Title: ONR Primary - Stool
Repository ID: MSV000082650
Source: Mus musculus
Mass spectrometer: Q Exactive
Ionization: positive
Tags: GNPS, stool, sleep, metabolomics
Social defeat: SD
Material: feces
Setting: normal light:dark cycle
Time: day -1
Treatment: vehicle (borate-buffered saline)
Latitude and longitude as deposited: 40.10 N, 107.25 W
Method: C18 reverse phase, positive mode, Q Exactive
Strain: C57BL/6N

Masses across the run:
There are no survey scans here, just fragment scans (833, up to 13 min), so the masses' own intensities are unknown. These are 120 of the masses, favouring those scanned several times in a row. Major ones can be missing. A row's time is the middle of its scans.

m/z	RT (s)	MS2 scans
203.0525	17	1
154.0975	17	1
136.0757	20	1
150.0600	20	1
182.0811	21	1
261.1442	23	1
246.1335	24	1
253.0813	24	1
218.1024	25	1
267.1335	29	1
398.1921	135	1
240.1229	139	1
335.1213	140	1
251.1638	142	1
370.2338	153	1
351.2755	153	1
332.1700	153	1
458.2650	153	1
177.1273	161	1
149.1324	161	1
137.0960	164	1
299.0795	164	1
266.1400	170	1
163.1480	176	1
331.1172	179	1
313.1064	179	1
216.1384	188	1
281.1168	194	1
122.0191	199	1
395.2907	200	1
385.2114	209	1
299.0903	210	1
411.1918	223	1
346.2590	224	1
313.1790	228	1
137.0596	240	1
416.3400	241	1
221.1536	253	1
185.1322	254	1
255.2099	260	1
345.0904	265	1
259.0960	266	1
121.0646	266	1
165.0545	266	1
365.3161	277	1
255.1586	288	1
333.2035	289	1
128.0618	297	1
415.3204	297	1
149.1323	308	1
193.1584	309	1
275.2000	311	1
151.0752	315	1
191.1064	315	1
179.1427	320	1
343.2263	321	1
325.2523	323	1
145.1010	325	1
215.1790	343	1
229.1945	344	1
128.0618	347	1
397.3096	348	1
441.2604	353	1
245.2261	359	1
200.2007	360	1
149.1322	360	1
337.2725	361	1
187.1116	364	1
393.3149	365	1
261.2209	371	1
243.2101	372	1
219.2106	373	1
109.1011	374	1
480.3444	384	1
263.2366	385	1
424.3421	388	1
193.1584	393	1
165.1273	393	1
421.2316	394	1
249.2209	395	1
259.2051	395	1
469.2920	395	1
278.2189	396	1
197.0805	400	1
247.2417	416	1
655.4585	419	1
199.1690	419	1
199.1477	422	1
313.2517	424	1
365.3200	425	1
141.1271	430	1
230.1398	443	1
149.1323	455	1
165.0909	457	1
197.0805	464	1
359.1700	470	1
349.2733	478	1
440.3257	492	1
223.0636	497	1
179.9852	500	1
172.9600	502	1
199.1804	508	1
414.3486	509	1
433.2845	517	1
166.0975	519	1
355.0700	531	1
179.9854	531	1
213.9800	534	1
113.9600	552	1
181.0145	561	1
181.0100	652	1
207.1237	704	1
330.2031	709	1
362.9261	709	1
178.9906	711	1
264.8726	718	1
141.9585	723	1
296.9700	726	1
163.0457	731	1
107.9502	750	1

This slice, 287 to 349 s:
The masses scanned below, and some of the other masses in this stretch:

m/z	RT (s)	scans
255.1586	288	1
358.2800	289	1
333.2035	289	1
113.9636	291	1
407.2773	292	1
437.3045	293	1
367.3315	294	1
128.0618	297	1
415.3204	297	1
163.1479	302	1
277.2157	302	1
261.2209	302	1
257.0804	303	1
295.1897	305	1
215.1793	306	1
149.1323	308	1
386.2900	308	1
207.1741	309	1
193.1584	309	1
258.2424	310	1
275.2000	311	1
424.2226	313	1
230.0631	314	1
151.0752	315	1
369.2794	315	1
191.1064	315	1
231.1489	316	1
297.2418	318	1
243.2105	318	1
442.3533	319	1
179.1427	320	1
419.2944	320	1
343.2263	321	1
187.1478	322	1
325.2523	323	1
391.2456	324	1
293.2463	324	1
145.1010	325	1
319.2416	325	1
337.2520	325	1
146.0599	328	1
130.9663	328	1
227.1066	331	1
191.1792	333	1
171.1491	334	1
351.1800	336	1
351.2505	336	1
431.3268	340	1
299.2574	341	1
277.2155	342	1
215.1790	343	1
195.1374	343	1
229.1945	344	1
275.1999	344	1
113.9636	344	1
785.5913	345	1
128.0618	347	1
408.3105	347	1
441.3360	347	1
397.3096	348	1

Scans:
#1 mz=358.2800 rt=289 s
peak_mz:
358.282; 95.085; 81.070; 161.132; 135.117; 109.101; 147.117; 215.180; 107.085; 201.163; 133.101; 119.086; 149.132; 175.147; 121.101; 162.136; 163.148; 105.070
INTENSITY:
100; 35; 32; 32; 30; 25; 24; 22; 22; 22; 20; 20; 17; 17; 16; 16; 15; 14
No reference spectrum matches. No confident formula. Fragments with one fitting formula: 149.132 C11H17+, 147.117 C11H15+, 135.117 C10H15+, 133.101 C10H13+, 121.101 C9H13+, 119.086 C9H11+, 109.101 C8H13+, 107.085 C8H11+, 105.070 C8H9+, 95.085 C7H11+, 81.070 C6H9+.

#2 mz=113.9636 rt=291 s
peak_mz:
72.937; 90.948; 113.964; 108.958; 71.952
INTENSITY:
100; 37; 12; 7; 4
Reads as iron adduct ion (FeC2H4NO+).

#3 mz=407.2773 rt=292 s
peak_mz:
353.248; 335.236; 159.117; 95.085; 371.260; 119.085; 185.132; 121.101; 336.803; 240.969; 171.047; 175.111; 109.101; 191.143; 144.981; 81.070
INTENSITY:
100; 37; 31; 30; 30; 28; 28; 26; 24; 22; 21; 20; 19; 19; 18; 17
Likely formula C24H38O5 ([M+H]+, ion C24H39O5+). Likely class: Steroids and steroid derivatives.
Peak formulas, by exact mass:
  m/z 81.070 C6H9+
  m/z 95.085 C7H11+
  m/z 109.101 C8H13+
  m/z 119.085 C9H11+
  m/z 121.101 C9H13+
  m/z 159.117 C12H15+
  m/z 175.111 C12H15O+
  m/z 185.132 C14H17+
  m/z 191.143 C13H19O+
  m/z 335.236 C24H31O+
  m/z 353.248 C24H33O2+ (loss of 3 H2O)
Structure candidates for C24H38O5 [M+H]+, most likely first:
  0.09 3-alpha-7-beta-12-keto, CC(CCC(=O)O)C1CCC2C3C(O)CC4CC(O)CCC4(C)C3CC(=O)C12C
  0.04 2beta,3beta-Dihydroxy-6-oxo-5alpha-cholan-24-oic Acid, CC(CCC(=O)O)C1CCC2C3CC(=O)C4CC(O)C(O)CC4(C)C3CCC12C
  0.04 7-Ketodeoxycholic acid, CC(CCC(=O)O)C1CCC2C3C(=O)CC4CC(O)CCC4(C)C3CC(O)C12C
  0.03 CC(CCC(=O)O)C1CCC2C(CC=O)C(C3(C)CCC(O)CC3=O)CCC12C
  0.80 not listed

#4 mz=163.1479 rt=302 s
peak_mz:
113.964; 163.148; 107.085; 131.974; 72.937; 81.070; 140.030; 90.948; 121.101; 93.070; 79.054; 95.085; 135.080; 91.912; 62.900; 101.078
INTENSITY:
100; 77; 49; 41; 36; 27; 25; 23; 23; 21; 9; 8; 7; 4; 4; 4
Ion formula C12H19+; adduct and structure open. This scan alone may not settle the call.

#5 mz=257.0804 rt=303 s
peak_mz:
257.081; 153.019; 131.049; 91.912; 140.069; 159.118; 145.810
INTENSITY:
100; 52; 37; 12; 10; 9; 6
[M+H]+ of C15H12O4; best candidate, uncertain: Pinocembrin, O=C1CC(c2ccccc2)Oc2cc(O)cc(O)c21.
Peak formulas, by exact mass:
  m/z 131.049 C9H7O+
  m/z 153.019 C7H5O4+
  m/z 257.081 C15H13O4+ (precursor)
Structure candidates for C15H12O4 [M+H]+, most likely first:
  0.55 Pinocembrin, O=C1CC(c2ccccc2)Oc2cc(O)cc(O)c21
  0.14 Pinocembrin chalcone, O=C(C=Cc1ccccc1)c1c(O)cc(O)cc1O
  0.31 not listed

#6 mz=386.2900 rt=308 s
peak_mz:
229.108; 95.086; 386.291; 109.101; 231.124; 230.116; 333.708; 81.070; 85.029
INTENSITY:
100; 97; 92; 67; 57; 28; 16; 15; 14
Ion formula C21H40NO5+; adduct and structure open. This scan alone may not settle the call.
Peak formulas, by exact mass:
  m/z 81.070 C6H9+
  m/z 85.029 C4H5O2+
  m/z 95.086 C7H11+
  m/z 109.101 C8H13+
  m/z 231.124 C11H19O5+
  m/z 386.291 C21H40NO5+ (precursor)

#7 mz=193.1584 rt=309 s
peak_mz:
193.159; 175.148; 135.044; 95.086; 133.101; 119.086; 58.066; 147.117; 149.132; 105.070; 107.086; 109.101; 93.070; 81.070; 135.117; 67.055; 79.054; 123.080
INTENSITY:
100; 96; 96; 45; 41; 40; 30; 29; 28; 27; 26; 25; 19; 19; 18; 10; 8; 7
Likely formula C13H20O ([M+H]+, ion C13H21O+).
Peak formulas, by exact mass:
  m/z 67.055 C5H7+
  m/z 79.054 C6H7+
  m/z 81.070 C6H9+
  m/z 93.070 C7H9+
  m/z 95.086 C7H11+ (loss of C6H10O)
  m/z 105.070 C8H9+ (loss of C5H12O)
  m/z 107.086 C8H11+ (loss of C5H10O)
  m/z 109.101 C8H13+ (loss of C5H8O)
  m/z 119.086 C9H11+ (loss of C4H10O)
  m/z 123.080 C8H11O+ (loss of C5H10)
  m/z 133.101 C10H13+ (loss of C3H8O)
  m/z 135.117 C10H15+ (loss of C3H6O)
  m/z 147.117 C11H15+ (loss of C2H6O)
  m/z 149.132 C11H17+ (loss of C2H4O)
  m/z 175.148 C13H19+ (loss of H2O)
  m/z 193.159 C13H21O+ (precursor)

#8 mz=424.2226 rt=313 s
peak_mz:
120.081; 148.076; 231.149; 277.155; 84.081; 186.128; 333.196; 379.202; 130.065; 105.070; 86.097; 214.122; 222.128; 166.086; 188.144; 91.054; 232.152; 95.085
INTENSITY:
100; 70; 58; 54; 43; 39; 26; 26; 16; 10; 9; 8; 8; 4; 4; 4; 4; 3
Likely formula C24H29N3O4 ([M+H]+, ion C24H30N3O4+). Likely class: Carboxylic acids and derivatives.
Peak formulas, by exact mass:
  m/z 84.081 C5H10N+
  m/z 86.097 C5H12N+
  m/z 105.070 C8H9+
  m/z 120.081 C8H10N+
  m/z 130.065 C9H8N+
  m/z 148.076 C9H10NO+
  m/z 166.086 C9H12NO2+
  m/z 186.128 C13H16N+
  m/z 214.122 C14H16NO+
  m/z 222.128 C16H16N+
  m/z 231.149 C14H19N2O+
  m/z 277.155 C15H21N2O3+
  m/z 333.196 C22H25N2O+ (loss of C2H5NO3)
  m/z 379.202 C23H27N2O3+ (loss of CH3NO)

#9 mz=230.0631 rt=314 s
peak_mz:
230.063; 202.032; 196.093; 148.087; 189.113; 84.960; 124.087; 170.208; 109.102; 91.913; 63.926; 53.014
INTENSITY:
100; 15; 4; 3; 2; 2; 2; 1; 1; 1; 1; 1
Likely formula C13H11NOS ([M+H]+, ion C13H12NOS+). This scan alone may not settle the call.
Peak formulas, by exact mass:
  m/z 202.032 C11H8NOS+ (loss of C2H4)
  m/z 230.063 C13H12NOS+ (precursor)
Structure candidates for C13H11NOS [M+H]+, most likely first:
  0.11 CCN1C(=O)c2cccc3c(S)ccc1c23 (in silico)
  0.89 not listed

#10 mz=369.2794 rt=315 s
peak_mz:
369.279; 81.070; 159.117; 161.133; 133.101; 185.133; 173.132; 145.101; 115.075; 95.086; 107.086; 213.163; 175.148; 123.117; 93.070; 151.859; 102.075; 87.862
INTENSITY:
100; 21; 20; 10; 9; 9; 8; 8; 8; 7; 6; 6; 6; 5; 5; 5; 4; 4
Likely formula C25H40O4 ([M+H-2H2O]+, ion C25H37O2+). Likely class: Steroids and steroid derivatives.
Peak formulas, by exact mass:
  m/z 81.070 C6H9+
  m/z 93.070 C7H9+
  m/z 95.086 C7H11+
  m/z 107.086 C8H11+
  m/z 115.075 C6H11O2+
  m/z 123.117 C9H15+
  m/z 133.101 C10H13+
  m/z 145.101 C11H13+
  m/z 159.117 C12H15+
  m/z 161.133 C12H17+
  m/z 173.132 C13H17+
  m/z 175.148 C13H19+
  m/z 185.133 C14H17+
  m/z 213.163 C16H21+
  m/z 369.279 C25H37O2+ (precursor)

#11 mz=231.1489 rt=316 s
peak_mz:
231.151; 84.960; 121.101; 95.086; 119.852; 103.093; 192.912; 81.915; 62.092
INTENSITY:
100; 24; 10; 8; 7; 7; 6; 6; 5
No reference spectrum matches. No confident formula. Fragments with one fitting formula: 121.101 C9H13+, 95.086 C7H11+.

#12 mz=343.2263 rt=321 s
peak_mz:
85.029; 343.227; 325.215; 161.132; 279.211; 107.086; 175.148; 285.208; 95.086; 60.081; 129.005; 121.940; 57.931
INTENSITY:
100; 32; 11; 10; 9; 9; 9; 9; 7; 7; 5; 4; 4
Ion formula C22H31O3+; adduct and structure open. This scan alone may not settle the call.
Peak formulas, by exact mass:
  m/z 85.029 C4H5O2+
  m/z 95.086 C7H11+
  m/z 107.086 C8H11+
  m/z 161.132 C12H17+
  m/z 175.148 C13H19+
  m/z 279.211 C21H27+ (loss of CH2O2 + H2O)
  m/z 325.215 C22H29O2+ (loss of H2O)
  m/z 343.227 C22H31O3+ (precursor)

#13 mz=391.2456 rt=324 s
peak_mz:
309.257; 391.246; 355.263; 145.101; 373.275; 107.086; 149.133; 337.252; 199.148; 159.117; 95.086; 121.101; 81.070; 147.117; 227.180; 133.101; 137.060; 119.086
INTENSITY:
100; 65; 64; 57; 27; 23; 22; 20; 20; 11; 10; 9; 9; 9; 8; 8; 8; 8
Likely formula C21H36O5 ([M+Na]+, ion C21H36NaO5+).

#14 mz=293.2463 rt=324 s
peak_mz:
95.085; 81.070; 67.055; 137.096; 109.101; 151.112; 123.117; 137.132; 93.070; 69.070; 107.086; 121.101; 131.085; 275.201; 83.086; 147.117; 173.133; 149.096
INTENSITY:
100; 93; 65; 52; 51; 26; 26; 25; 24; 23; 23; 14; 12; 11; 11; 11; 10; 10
Tentatively the lipid FA 18:3 methyl ester (C19H32O2, [M+H]+).
Peak formulas, by exact mass:
  m/z 67.055 C5H7+
  m/z 69.070 C5H9+
  m/z 81.070 C6H9+
  m/z 83.086 C6H11+
  m/z 93.070 C7H9+
  m/z 95.085 C7H11+
  m/z 107.086 C8H11+
  m/z 109.101 C8H13+
  m/z 121.101 C9H13+
  m/z 123.117 C9H15+
  m/z 131.085 C10H11+
  m/z 137.096 C9H13O+
  m/z 137.132 C10H17+
  m/z 147.117 C11H15+
  m/z 149.096 C10H13O+
  m/z 151.112 C10H15O+

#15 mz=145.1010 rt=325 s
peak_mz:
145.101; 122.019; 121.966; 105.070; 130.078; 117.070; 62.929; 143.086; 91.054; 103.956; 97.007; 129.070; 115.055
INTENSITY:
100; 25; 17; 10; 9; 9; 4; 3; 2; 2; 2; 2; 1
Ion formula C11H13+; adduct and structure open. This scan alone may not settle the call.

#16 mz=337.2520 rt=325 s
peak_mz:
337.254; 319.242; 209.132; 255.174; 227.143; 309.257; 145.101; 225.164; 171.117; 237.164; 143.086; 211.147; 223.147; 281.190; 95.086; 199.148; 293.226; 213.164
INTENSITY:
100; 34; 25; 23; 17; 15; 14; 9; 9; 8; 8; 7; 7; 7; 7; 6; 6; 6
Best ion formula, uncertain: C24H33O+. This scan alone may not settle the call.
Peak formulas, by exact mass:
  m/z 95.086 C7H11+
  m/z 143.086 C11H11+
  m/z 145.101 C11H13+
  m/z 171.117 C13H15+
  m/z 199.148 C15H19+
  m/z 209.132 C16H17+
  m/z 211.147 C16H19+
  m/z 213.164 C16H21+
  m/z 223.147 C17H19+
  m/z 225.164 C17H21+
  m/z 227.143 C16H19O+
  m/z 237.164 C18H21+
  m/z 255.174 C18H23O+ (loss of C6H10)
  m/z 281.190 C20H25O+ (loss of C4H8)
  m/z 293.226 C22H29+ (loss of C2H4O)
  m/z 309.257 C23H33+ (loss of CO)
  m/z 319.242 C24H31+ (loss of H2O)
  m/z 337.254 C24H33O+ (precursor)

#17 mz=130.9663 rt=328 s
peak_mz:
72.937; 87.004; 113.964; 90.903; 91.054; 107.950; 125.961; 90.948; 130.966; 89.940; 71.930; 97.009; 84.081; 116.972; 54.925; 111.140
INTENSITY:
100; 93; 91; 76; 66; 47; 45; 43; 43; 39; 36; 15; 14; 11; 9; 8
Likely inorganic or metal-containing ion.

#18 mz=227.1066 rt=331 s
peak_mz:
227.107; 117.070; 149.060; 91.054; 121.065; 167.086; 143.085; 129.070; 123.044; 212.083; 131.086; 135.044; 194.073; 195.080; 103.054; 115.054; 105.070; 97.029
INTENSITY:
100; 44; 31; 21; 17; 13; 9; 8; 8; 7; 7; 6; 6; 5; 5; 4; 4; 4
[M+H]+ of C15H14O2; best candidate, uncertain: Pinosylvin methyl ether, COc1cc(O)cc(C=Cc2ccccc2)c1. Likely class: Stilbenes.
Peak formulas, by exact mass:
  m/z 91.054 C7H7+
  m/z 97.029 C5H5O2+
  m/z 103.054 C8H7+
  m/z 105.070 C8H9+
  m/z 115.054 C9H7+
  m/z 117.070 C9H9+
  m/z 121.065 C8H9O+
  m/z 123.044 C7H7O2+
  m/z 129.070 C10H9+ (loss of C5H6O2)
  m/z 131.086 C10H11+ (loss of C5H4O2)
  m/z 135.044 C8H7O2+ (loss of C7H8)
  m/z 143.085 C11H11+ (loss of C4H4O2)
  m/z 149.060 C9H9O2+ (loss of C6H6)
  m/z 167.086 C13H11+ (loss of C2H4O2)
  m/z 194.073 C14H10O+•
  m/z 195.080 C14H11O+ (loss of CH4O)
  m/z 212.083 C14H12O2+•
  m/z 227.107 C15H15O2+ (precursor)
Structure candidates for C15H14O2 [M+H]+, most likely first:
  0.65 Pinosylvin methyl ether, COc1cc(O)cc(C=Cc2ccccc2)c1
  0.04 C=C1C(OC)=CC(=O)C1C=Cc1ccccc1
  0.03 5-methoxy-2-[(E)-2-phenylethenyl]phenol, COc1ccc(C=Cc2ccccc2)c(O)c1
  0.28 not listed

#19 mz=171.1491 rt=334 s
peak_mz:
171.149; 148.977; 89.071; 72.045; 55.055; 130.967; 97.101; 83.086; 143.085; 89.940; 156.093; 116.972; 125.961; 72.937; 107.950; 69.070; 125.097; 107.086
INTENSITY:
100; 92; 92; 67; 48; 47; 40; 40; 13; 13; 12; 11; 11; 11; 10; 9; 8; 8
Likely formula C9H18N2O ([M+H]+, ion C9H19N2O+).
Peak formulas, by exact mass:
  m/z 55.055 C4H7+
  m/z 69.070 C5H9+
  m/z 72.045 C3H6NO+ (loss of C6H13N)
  m/z 83.086 C6H11+ (loss of C3H8N2O)
  m/z 89.071 C3H9N2O+ (loss of C6H10)
  m/z 97.101 C7H13+ (loss of C2H6N2O)
  m/z 107.086 C8H11+
  m/z 125.097 C8H13O+ (loss of CH6N2)
  m/z 171.149 C9H19N2O+ (precursor)
Structure candidates for C9H18N2O [M+H]+, most likely first:
  0.18 3-Cyclohexyl-1,1-dimethylurea, CN(C)C(=O)NC1CCCCC1
  0.82 not listed

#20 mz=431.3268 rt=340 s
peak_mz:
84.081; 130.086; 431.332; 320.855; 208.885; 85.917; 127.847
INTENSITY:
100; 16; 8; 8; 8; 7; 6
Best ion formula, uncertain: C26H43N2O3+.
Peak formulas, by exact mass:
  m/z 84.081 C5H10N+
  m/z 130.086 C6H12NO2+

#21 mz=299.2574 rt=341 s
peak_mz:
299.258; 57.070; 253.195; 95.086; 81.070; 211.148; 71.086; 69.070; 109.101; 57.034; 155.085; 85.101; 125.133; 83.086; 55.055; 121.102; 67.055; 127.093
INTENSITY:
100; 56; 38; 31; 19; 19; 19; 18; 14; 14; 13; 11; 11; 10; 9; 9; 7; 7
Tentatively the lipid MG 15:0 (C18H36O4, [M+H-H2O]+).
Peak formulas, by exact mass:
  m/z 55.055 C4H7+
  m/z 57.034 C3H5O+
  m/z 57.070 C4H9+
  m/z 67.055 C5H7+
  m/z 69.070 C5H9+
  m/z 71.086 C5H11+
  m/z 81.070 C6H9+
  m/z 83.086 C6H11+
  m/z 85.101 C6H13+
  m/z 95.086 C7H11+
  m/z 109.101 C8H13+
  m/z 125.133 C9H17+
  m/z 299.258 C18H35O3+ (precursor)

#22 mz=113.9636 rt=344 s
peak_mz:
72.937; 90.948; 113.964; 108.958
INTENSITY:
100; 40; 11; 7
Reads as iron adduct ion (FeC2H4NO+).

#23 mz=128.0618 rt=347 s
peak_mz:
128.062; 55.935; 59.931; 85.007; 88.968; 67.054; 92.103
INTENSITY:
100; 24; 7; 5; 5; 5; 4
Likely inorganic or metal-containing ion. This scan alone may not settle the call.

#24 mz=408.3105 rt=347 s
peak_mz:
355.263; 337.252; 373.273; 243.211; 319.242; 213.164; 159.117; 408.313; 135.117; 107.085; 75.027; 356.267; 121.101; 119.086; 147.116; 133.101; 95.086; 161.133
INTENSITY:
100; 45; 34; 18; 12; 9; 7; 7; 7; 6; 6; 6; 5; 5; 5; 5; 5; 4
Tentatively 7alpha-hydroxy-3-oxo-5beta-cholan-24-oate, CC(CCC(=O)O)C1CCC2C3C(O)CC4CC(=O)CCC4(C)C3CCC12C or a related isomer (C24H38O4, [M+NH4]+). Likely class: Steroids and steroid derivatives.
Peak formulas, by exact mass:
  m/z 95.086 C7H11+
  m/z 107.085 C8H11+
  m/z 119.086 C9H11+
  m/z 121.101 C9H13+
  m/z 133.101 C10H13+
  m/z 135.117 C10H15+
  m/z 147.116 C11H15+
  m/z 159.117 C12H15+
  m/z 161.133 C12H17+
  m/z 213.164 C16H21+
  m/z 243.211 C18H27+
  m/z 319.242 C24H31+
  m/z 337.252 C24H33O+
  m/z 355.263 C24H35O2+ (loss of 2 H2O + NH3)
  m/z 373.273 C24H37O3+ (loss of H2O + NH3)
  m/z 408.313 C24H42NO4+ (precursor)

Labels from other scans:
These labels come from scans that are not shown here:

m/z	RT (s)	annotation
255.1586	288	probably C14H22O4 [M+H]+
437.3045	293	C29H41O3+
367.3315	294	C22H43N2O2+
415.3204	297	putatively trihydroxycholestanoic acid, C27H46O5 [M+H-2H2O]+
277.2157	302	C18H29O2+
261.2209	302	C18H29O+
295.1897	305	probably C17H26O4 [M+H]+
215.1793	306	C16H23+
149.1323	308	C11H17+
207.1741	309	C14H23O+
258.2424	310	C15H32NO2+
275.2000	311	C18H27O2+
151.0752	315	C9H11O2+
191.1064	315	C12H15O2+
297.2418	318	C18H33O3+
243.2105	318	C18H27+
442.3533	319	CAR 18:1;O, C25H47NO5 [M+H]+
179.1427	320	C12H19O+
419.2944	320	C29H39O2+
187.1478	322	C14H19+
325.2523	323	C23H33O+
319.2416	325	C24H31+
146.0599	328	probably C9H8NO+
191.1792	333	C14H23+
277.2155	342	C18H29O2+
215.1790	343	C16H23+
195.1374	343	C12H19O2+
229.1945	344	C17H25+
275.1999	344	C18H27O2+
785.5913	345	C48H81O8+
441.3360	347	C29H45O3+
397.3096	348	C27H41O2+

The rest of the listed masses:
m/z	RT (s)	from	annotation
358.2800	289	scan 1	no label
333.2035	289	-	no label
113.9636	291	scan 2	probably an iron adduct ion
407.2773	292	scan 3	probably C24H38O5 [M+H]+
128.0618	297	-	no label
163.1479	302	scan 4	probably C12H19+
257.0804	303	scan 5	tentatively Pinocembrin, C15H12O4 [M+H]+
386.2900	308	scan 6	probably C21H40NO5+
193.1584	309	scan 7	probably C13H20O [M+H]+
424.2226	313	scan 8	probably C24H29N3O4 [M+H]+
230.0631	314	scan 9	probably C13H11NOS [M+H]+
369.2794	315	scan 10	probably C25H40O4 [M+H-2H2O]+
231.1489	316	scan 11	no label
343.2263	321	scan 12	probably C22H31O3+
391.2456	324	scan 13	probably C21H36O5 [M+Na]+
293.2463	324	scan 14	tentatively FA 18:3 methyl ester, C19H32O2 [M+H]+
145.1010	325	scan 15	probably C11H13+
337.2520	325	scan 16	tentatively C24H33O+
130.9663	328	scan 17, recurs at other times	probably an inorganic or metal-containing ion (perhaps background, or a peak's tail)
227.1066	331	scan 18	tentatively Pinosylvin methyl ether, C15H14O2 [M+H]+
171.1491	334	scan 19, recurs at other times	probably C9H18N2O [M+H]+ (perhaps background, or a peak's tail)
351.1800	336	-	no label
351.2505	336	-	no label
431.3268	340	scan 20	tentatively C26H43N2O3+
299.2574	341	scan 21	tentatively MG 15:0, C18H36O4 [M+H-H2O]+
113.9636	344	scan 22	probably an iron adduct ion
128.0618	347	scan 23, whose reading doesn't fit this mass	no label
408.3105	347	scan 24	tentatively 7alpha-hydroxy-3-oxo-5beta-cholan-24-oate or an isomer, C24H38O4 [M+NH4]+